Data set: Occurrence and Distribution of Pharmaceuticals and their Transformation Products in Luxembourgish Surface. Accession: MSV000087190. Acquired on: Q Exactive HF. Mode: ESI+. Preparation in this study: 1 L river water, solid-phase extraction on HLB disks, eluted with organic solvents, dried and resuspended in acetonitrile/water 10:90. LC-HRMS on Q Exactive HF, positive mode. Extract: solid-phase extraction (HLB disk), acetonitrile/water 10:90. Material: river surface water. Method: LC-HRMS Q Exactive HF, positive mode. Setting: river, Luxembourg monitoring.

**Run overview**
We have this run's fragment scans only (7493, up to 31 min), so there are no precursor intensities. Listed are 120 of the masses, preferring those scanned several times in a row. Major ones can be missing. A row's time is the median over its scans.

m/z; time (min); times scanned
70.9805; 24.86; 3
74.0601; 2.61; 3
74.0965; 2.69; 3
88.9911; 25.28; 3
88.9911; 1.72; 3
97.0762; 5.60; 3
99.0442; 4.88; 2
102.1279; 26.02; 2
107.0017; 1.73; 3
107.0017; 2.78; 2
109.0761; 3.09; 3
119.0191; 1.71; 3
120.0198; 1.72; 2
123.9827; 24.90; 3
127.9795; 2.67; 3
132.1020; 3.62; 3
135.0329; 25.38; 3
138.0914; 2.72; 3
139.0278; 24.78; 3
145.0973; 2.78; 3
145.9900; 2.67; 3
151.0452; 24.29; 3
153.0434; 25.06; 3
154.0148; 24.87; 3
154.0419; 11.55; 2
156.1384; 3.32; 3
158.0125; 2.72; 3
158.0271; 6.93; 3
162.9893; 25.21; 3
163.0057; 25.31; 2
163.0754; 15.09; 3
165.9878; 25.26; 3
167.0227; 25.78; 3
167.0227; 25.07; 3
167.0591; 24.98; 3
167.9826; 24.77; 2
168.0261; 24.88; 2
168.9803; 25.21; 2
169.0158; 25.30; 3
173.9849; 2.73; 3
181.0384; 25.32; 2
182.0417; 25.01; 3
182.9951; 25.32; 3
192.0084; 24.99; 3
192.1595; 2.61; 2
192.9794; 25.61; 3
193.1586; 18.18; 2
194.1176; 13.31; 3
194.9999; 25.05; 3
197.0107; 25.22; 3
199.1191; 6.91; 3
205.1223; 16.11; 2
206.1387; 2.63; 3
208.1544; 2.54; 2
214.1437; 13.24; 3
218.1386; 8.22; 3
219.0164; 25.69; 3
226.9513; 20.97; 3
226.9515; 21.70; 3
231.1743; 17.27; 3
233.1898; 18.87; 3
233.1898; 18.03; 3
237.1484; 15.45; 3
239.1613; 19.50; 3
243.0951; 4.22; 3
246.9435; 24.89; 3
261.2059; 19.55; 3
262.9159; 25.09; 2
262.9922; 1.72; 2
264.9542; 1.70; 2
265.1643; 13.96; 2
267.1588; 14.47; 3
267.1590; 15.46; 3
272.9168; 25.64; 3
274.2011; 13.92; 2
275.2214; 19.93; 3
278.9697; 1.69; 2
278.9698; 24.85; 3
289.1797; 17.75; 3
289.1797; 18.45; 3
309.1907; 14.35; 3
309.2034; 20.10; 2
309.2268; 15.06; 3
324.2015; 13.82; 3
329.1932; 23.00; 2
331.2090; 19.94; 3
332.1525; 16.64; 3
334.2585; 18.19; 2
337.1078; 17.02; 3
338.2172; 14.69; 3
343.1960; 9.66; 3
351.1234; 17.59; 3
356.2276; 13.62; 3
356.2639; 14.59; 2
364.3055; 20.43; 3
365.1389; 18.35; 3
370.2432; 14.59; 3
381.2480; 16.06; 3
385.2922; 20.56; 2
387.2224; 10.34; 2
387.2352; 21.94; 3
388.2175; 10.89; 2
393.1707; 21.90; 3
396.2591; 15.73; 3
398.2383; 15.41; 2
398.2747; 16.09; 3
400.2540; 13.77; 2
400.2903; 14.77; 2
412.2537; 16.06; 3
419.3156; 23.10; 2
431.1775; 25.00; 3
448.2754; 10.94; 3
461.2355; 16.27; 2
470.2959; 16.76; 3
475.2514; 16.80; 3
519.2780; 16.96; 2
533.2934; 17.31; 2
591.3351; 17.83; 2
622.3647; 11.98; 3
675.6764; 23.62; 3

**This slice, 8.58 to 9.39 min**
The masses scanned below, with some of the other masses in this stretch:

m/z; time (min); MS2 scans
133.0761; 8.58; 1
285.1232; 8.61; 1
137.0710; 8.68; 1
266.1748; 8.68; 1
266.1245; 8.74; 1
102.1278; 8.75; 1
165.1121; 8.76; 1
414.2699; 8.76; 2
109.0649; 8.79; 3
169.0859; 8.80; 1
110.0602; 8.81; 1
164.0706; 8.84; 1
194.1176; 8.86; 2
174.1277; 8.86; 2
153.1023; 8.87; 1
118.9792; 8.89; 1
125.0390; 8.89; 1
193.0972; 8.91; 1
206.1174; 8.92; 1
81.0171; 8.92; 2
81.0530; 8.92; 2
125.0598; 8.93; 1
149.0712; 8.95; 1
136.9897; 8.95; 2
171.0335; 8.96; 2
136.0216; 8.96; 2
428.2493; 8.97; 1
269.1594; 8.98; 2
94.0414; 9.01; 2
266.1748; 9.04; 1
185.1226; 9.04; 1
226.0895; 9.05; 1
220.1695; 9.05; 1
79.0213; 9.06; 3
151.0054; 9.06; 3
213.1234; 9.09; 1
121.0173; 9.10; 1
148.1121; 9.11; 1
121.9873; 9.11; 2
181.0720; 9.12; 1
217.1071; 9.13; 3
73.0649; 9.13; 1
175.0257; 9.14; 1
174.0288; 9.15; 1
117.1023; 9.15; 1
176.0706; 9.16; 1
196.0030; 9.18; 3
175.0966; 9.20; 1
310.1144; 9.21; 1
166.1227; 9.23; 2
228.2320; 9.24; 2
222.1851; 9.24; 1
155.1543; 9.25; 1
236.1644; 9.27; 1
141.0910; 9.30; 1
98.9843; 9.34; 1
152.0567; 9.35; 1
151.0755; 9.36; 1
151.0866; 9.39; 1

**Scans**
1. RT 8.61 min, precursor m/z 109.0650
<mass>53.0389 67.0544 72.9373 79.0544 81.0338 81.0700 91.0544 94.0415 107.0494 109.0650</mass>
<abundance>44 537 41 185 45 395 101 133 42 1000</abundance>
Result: Composition C7H9O+; not identified further.
Peak formulas, by exact mass: 109.0650 = C7H9O+ precursor | 94.0415 = C6H6O+• | 91.0544 = C7H7+ | 81.0700 = C6H9+ | 81.0338 = C5H5O+ | 79.0544 = C6H7+ | 67.0544 = C5H7+ | 53.0389 = C4H5+

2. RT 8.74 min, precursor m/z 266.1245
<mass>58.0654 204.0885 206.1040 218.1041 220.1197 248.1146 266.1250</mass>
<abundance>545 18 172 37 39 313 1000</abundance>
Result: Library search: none. No confident formula. Losses from the precursor: H2O to 248.1146, C2H4O2 to 206.1040. By mass alone: 58.0654 C3H8N+.

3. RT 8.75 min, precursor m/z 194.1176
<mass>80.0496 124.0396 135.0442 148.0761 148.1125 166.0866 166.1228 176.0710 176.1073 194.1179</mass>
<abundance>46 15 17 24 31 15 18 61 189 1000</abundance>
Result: Composition C11H16NO2+; not identified further.
Peak formulas, by exact mass: 194.1179 = C11H16NO2+ precursor | 176.1073 = C11H14NO+ | 166.1228 = C10H16NO+ | 166.0866 = C9H12NO2+ | 148.1125 = C10H14N+ | 148.0761 = C9H10NO+ | 135.0442 = C8H7O2+ | 124.0396 = C6H6NO2+ | 80.0496 = C5H6N+

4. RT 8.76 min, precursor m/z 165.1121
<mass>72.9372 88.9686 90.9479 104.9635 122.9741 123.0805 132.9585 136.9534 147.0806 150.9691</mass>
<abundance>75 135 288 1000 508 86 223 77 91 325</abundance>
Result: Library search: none. No confident formula.

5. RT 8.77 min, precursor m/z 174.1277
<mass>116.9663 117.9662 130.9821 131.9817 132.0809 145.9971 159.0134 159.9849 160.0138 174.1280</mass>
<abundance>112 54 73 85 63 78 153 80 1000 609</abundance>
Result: Tentative composition C12H16N+. This ion alone may not settle the call. Some main peaks are unassigned, so the spectrum may be mixed.

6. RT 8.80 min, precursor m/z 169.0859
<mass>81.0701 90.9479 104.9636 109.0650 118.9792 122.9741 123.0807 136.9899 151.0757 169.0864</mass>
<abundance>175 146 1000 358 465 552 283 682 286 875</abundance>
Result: Likely formula C9H12O3 ([M+H]+, ion C9H13O3+).

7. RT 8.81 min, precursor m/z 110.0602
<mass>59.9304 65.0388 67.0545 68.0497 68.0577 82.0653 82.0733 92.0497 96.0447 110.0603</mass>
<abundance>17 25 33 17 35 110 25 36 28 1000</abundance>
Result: Likely formula C6H7NO ([M+H]+, ion C6H8NO+).
Peak formulas, by exact mass: 110.0603 = C6H8NO+ precursor | 96.0447 = C5H6NO+ | 92.0497 = C6H6N+ | 82.0653 = C5H8N+ | 68.0497 = C4H6N+ | 67.0545 = C5H7+ | 65.0388 = C5H5+

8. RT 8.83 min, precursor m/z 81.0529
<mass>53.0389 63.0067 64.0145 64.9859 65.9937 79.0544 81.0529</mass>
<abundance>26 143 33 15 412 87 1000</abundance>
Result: Tentative composition C5H6N+. What was isolated is the M+1 isotope of that ion.

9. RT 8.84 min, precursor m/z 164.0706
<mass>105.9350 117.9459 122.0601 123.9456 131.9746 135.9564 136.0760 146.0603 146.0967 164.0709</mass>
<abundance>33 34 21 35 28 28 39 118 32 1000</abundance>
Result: Likely formula C9H9NO2 ([M+H]+, ion C9H10NO2+).

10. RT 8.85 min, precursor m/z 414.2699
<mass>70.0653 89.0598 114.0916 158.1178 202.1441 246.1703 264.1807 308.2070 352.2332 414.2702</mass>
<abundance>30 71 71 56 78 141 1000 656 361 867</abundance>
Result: Likely formula C18H39NO9 ([M+H]+, ion C18H40NO9+).
Peak formulas, by exact mass: 414.2702 = C18H40NO9+ precursor | 352.2332 = C16H34NO7+ | 308.2070 = C14H30NO6+ | 264.1807 = C12H26NO5+ | 202.1441 = C10H20NO3+ | 158.1178 = C8H16NO2+ | 114.0916 = C6H12NO+ | 89.0598 = C4H9O2+

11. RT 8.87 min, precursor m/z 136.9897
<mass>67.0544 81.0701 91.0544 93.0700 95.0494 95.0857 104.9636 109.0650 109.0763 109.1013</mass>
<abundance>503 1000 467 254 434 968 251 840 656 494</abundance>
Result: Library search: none. No confident formula. Losses from the precursor: CH4O to 104.9636.

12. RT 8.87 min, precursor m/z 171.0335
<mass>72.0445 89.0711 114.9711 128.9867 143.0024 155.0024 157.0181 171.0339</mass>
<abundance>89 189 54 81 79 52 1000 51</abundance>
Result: Likely calcium adduct ion: CaC7H10NNa+.

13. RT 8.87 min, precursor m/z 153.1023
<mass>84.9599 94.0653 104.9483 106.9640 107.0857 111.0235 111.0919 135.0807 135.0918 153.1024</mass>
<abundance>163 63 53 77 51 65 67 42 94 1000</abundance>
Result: Tentative composition C8H13N2O+.

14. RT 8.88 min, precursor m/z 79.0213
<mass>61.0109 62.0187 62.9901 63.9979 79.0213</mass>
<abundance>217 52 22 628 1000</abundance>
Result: [M+H]+ of C2H6OS: Dimethyl sulfoxide, C[S+](C)[O-].
Possible structures for C2H6OS [M+H]+ (probability): Dimethyl sulfoxide, C[S+](C)[O-] (0.90) | not listed (0.10)
Peak formulas, by exact mass: 79.0213 = C2H7OS+ precursor | 61.0109 = C2H5S+

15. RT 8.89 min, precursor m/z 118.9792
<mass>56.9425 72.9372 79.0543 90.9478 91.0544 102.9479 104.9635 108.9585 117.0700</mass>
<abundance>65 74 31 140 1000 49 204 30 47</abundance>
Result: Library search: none. No confident formula. Losses from the precursor: C2H4 to 90.9478.

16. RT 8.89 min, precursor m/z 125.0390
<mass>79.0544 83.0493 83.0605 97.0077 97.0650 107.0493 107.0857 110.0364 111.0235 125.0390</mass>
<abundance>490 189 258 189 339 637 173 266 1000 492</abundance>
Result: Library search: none. No confident formula. Losses from the precursor: C2H4 to 97.0077.

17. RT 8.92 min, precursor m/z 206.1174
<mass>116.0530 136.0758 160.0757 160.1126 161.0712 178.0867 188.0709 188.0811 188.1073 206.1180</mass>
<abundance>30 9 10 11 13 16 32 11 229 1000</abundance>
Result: Composition C12H16NO2+; not identified further.
Peak formulas, by exact mass: 206.1180 = C12H16NO2+ precursor | 188.1073 = C12H14NO+ | 178.0867 = C10H12NO2+ | 160.1126 = C11H14N+ | 160.0757 = C10H10NO+

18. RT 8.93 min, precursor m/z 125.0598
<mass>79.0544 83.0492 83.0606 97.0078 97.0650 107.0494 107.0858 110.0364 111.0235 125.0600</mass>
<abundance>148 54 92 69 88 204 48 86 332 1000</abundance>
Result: Composition C7H9O2+; not identified further.
Peak formulas, by exact mass: 125.0600 = C7H9O2+ precursor | 110.0364 = C6H6O2+• | 107.0494 = C7H7O+ | 97.0650 = C6H9O+ | 83.0492 = C5H7O+ | 79.0544 = C6H7+

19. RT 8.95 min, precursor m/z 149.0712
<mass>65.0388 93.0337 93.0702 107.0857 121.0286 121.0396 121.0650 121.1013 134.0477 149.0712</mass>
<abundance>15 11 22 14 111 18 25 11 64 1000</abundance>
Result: Composition C8H9N2O+; not identified further.

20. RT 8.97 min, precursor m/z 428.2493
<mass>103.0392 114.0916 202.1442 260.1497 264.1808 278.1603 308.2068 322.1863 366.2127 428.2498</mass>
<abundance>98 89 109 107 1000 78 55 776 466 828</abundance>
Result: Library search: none. Candidate ion formulas, none certain: C18H38NO10+, score 0.67. If C18H38NO10+: fragments: 366.2127 C16H32NO8+, 322.1863 C14H28NO7+, 308.2068 C14H30NO6+, 278.1603 C12H24NO6+, 264.1808 C12H26NO5+, 202.1442 C10H20NO3+, 103.0392 C4H7O3+.

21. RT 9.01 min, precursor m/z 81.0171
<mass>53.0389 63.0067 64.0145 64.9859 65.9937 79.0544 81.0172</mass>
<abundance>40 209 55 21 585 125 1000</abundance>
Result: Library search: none. No confident formula. Losses from the precursor: H2O to 63.0067.

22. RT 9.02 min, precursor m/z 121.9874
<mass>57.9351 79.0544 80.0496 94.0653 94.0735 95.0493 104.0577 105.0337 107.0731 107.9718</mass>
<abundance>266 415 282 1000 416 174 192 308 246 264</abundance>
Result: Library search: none. No confident formula.

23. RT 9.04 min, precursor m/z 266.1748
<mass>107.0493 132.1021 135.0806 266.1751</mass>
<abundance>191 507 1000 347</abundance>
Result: Composition C15H24NO3+; not identified further.
Peak formulas, by exact mass: 266.1751 = C15H24NO3+ precursor | 135.0806 = C9H11O+ | 132.1021 = C6H14NO2+ | 107.0493 = C7H7O+

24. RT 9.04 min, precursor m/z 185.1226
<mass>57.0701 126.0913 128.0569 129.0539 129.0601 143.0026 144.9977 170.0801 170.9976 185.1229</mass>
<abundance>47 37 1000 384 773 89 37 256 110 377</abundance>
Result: Composition C7H14N5O+; not identified further. What was isolated is the M+1 isotope of that ion.

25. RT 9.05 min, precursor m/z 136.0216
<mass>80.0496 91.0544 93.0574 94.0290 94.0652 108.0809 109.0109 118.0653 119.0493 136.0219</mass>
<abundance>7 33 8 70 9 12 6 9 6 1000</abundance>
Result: Tentative composition C7H6NS+.

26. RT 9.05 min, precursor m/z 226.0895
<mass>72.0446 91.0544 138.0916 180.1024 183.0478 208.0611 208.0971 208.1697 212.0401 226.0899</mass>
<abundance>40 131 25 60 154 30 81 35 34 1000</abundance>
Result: Tentative composition C11H16NO2S+. The call may need more than this one scan.
Possible structures for C11H15NO2S [M+H]+ (probability): CS(=O)CCNC(=O)Cc1ccccc1 (in silico) (0.12) | not listed (0.88)
Peak formulas, by exact mass: 226.0899 = C11H16NO2S+ precursor | 183.0478 = C9H11O2S+ | 180.1024 = C10H14NO2+ | 138.0916 = C8H12NO+ | 91.0544 = C7H7+ | 72.0446 = C3H6NO+

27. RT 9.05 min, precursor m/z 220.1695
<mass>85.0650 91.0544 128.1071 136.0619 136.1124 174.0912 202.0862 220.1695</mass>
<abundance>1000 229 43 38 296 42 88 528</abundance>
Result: Composition C14H22NO+; not identified further.
Possible structures (probability): CC(=O)CCC[N+](C)(C)Cc1ccccc1 as [M]+ (in silico) (0.14) | 5-[benzyl(ethyl)amino]pentan-2-one, CCN(CCCC(C)=O)Cc1ccccc1 as [M+H]+ (0.12) | not listed (0.74)
Peak formulas, by exact mass: 220.1695 = C14H22NO+ precursor | 136.1124 = C9H14N+ | 128.1071 = C7H14NO+ | 91.0544 = C7H7+ | 85.0650 = C5H9O+

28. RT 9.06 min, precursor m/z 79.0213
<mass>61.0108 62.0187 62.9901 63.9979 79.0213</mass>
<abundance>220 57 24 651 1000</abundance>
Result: [M+H]+ of C2H6OS: Dimethyl sulfoxide, C[S+](C)[O-].
Possible structures for C2H6OS [M+H]+ (probability): Dimethyl sulfoxide, C[S+](C)[O-] (0.90) | not listed (0.10)
Peak formulas, by exact mass: 79.0213 = C2H7OS+ precursor | 61.0108 = C2H5S+

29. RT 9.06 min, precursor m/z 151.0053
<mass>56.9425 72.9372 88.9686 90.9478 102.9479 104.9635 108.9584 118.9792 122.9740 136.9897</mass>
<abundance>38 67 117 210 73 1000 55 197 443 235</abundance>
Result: Likely inorganic or metal-containing ion.

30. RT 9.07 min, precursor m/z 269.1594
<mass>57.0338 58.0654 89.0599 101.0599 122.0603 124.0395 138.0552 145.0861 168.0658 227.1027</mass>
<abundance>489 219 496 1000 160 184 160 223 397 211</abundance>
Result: Likely formula C11H24O7 ([M+H]+, ion C11H25O7+).
Possible structures for C11H24O7 [M+H]+ (probability): 1,3-bis[2-(2-hydroxyethoxy)ethoxy]propan-2-ol, OCCOCCOCC(O)COCCOCCO (0.20) | OCCOCCOCC(CO)OCCOCCO (in silico) (0.04) | not listed (0.76)
Peak formulas, by exact mass: 145.0861 = C7H13O3+ | 101.0599 = C5H9O2+ | 89.0599 = C4H9O2+ | 57.0338 = C3H5O+

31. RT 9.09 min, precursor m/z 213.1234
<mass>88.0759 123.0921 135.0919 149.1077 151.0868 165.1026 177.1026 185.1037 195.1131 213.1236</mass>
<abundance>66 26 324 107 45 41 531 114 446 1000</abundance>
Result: Likely formula C10H16N2O3 ([M+H]+, ion C10H17N2O3+). Class: Diazines.
Possible structures for C10H16N2O3 [M+H]+ (probability): Cc1cnc(C)c(CC(O)C(O)CO)n1 (in silico) (0.08) | 4-(5,6-dimethylpyrazin-2-yl)butane-1,2,3-triol, Cc1ncc(CC(O)C(O)CO)nc1C (0.07) | Cc1cnc(CC(O)C(O)CO)c(C)n1 (in silico) (0.04) | not listed (0.81)
Peak formulas, by exact mass: 213.1236 = C10H17N2O3+ precursor | 195.1131 = C10H15N2O2+ | 177.1026 = C10H13N2O+ | 165.1026 = C9H13N2O+ | 151.0868 = C8H11N2O+ | 149.1077 = C9H13N2+ | 135.0919 = C8H11N2+ | 123.0921 = C7H11N2+ | 88.0759 = C4H10NO+

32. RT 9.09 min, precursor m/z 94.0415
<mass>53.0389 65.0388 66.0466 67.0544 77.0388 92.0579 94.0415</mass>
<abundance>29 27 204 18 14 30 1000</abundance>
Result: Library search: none. No confident formula. Losses from the precursor: CO to 66.0466. By mass alone: 77.0388 C6H5+, 65.0388 C5H5+, 53.0389 C4H5+.

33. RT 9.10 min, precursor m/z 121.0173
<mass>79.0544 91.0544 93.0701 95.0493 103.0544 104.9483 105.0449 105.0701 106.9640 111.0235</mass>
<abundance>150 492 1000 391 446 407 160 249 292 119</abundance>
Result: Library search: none. No confident formula.

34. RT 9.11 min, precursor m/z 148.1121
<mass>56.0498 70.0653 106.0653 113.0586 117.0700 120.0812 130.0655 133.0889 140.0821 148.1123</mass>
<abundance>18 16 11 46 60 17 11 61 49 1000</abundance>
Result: Composition C10H14N+; not identified further.
Peak formulas, by exact mass: 148.1123 = C10H14N+ precursor | 120.0812 = C8H10N+ | 117.0700 = C9H9+ | 106.0653 = C7H8N+ | 70.0653 = C4H8N+ | 56.0498 = C3H6N+

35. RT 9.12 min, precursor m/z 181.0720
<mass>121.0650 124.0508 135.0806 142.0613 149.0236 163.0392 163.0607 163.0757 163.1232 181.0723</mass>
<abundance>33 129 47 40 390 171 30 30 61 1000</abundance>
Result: Likely formula C7H8N4O2 ([M+H]+, ion C7H9N4O2+).

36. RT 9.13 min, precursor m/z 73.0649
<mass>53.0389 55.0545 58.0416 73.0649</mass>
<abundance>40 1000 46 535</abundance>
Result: Likely formula C4H8O ([M+H]+, ion C4H9O+). Class: Organooxygen compounds.
Possible structures for C4H8O [M+H]+ (probability): Butanone, CCC(C)=O (0.47) | 2-methylpropanal, CC(C)C=O (0.11) | not listed (0.42)
Peak formulas, by exact mass: 73.0649 = C4H9O+ precursor | 55.0545 = C4H7+

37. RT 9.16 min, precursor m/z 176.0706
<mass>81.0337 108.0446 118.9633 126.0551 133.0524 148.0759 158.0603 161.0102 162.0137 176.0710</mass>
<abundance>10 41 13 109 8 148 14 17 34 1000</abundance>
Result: Composition C10H10NO2+; not identified further.
Peak formulas, by exact mass: 176.0710 = C10H10NO2+ precursor | 158.0603 = C10H8NO+ | 148.0759 = C9H10NO+ | 126.0551 = C6H8NO2+ | 108.0446 = C6H6NO+ | 81.0337 = C5H5O+

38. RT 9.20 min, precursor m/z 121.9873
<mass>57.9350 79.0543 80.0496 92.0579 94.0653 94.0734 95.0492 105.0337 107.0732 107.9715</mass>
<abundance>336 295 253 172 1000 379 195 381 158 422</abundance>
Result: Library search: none. No confident formula.

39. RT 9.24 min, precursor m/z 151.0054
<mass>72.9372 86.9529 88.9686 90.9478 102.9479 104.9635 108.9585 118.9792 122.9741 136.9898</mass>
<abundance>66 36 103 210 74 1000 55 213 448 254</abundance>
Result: Likely inorganic or metal-containing ion.

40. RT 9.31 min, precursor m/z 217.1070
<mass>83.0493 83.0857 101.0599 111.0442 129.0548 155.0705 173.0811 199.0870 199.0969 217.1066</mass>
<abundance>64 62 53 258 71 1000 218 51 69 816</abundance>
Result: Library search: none. Candidate ion formulas, none certain: C10H17O5+, score 0.85; C9H14N4NaO+, score 0.15. If C10H17O5+: peaks explained: 199.0969 C10H15O4+, 173.0811 C8H13O4+, 155.0705 C8H11O3+, 129.0548 C6H9O3+, 111.0442 C6H7O2+, 101.0599 C5H9O2+, 83.0857 C6H11+, 83.0493 C5H7O+.

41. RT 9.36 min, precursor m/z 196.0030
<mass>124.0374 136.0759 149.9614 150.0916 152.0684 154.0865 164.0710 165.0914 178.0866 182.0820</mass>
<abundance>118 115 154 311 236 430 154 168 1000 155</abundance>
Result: Likely iron adduct ion: FeC4H12O5+. This scan alone may not settle the call.

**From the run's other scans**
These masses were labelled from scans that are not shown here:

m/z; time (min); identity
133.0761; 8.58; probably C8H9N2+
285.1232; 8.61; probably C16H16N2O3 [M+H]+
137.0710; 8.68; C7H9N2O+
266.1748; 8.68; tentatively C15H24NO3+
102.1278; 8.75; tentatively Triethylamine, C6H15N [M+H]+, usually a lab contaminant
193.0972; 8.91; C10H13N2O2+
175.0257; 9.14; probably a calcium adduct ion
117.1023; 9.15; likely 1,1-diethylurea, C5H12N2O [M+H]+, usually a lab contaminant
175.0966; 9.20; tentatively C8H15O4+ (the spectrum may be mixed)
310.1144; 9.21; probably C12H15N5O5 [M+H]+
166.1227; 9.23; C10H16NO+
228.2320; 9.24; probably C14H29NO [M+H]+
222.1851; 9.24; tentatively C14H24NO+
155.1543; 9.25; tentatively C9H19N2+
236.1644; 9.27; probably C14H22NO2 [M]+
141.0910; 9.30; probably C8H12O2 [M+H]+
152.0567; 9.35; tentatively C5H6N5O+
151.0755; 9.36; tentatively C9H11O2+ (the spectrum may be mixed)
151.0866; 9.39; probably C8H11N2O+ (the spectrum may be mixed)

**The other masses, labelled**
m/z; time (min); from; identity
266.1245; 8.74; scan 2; no label
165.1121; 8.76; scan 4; no label
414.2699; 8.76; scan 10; probably C18H39NO9 [M+H]+
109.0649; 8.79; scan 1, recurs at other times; C7H9O+ (perhaps background, or a peak's tail)
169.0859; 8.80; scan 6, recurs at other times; probably C9H12O3 [M+H]+ (perhaps background, or a peak's tail)
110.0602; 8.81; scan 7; probably C6H7NO [M+H]+
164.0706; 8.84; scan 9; probably C9H9NO2 [M+H]+
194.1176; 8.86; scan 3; C11H16NO2+
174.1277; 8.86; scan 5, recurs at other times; tentatively C12H16N+ (the spectrum may be mixed) (perhaps background, or a peak's tail)
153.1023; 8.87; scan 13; tentatively C8H13N2O+
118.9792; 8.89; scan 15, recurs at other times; no label (perhaps background, or a peak's tail)
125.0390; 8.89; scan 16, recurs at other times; no label (perhaps background, or a peak's tail)
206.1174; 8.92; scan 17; C12H16NO2+
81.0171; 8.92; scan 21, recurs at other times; no label (perhaps background, or a peak's tail)
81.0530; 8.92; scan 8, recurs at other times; perhaps an isotope peak of C5H6N+ (perhaps background, or a peak's tail)
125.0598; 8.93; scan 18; C7H9O2+
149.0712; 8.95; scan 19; probably C8H9N2O+
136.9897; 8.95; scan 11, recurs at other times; no label (perhaps background, or a peak's tail)
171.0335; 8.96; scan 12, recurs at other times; probably a calcium adduct ion (perhaps background, or a peak's tail)
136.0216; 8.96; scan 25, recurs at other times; tentatively C7H6NS+ (perhaps background, or a peak's tail)
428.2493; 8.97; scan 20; no label
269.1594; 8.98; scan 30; probably C11H24O7 [M+H]+
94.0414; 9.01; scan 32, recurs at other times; no label (perhaps background, or a peak's tail)
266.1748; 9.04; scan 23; C15H24NO3+
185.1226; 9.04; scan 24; perhaps an isotope peak of C7H14N5O+
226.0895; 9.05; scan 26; tentatively C11H16NO2S+
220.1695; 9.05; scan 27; C14H22NO+
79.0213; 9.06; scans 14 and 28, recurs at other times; Dimethyl sulfoxide, C2H6OS [M+H]+, usually a lab contaminant (perhaps background, or a peak's tail)
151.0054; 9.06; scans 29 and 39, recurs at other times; probably an inorganic or metal-containing ion (perhaps background, or a peak's tail)
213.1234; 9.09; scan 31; probably C10H16N2O3 [M+H]+
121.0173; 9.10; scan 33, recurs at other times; no label (perhaps background, or a peak's tail)
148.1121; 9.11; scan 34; C10H14N+
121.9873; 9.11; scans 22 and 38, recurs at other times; no label (perhaps background, or a peak's tail)
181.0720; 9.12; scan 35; probably C7H8N4O2 [M+H]+
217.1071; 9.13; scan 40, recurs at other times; no label (perhaps background, or a peak's tail)
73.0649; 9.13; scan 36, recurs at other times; probably C4H8O [M+H]+ (perhaps background, or a peak's tail)
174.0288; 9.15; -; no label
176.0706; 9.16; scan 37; C10H10NO2+
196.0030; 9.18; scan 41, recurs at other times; probably an iron adduct ion (perhaps background, or a peak's tail)
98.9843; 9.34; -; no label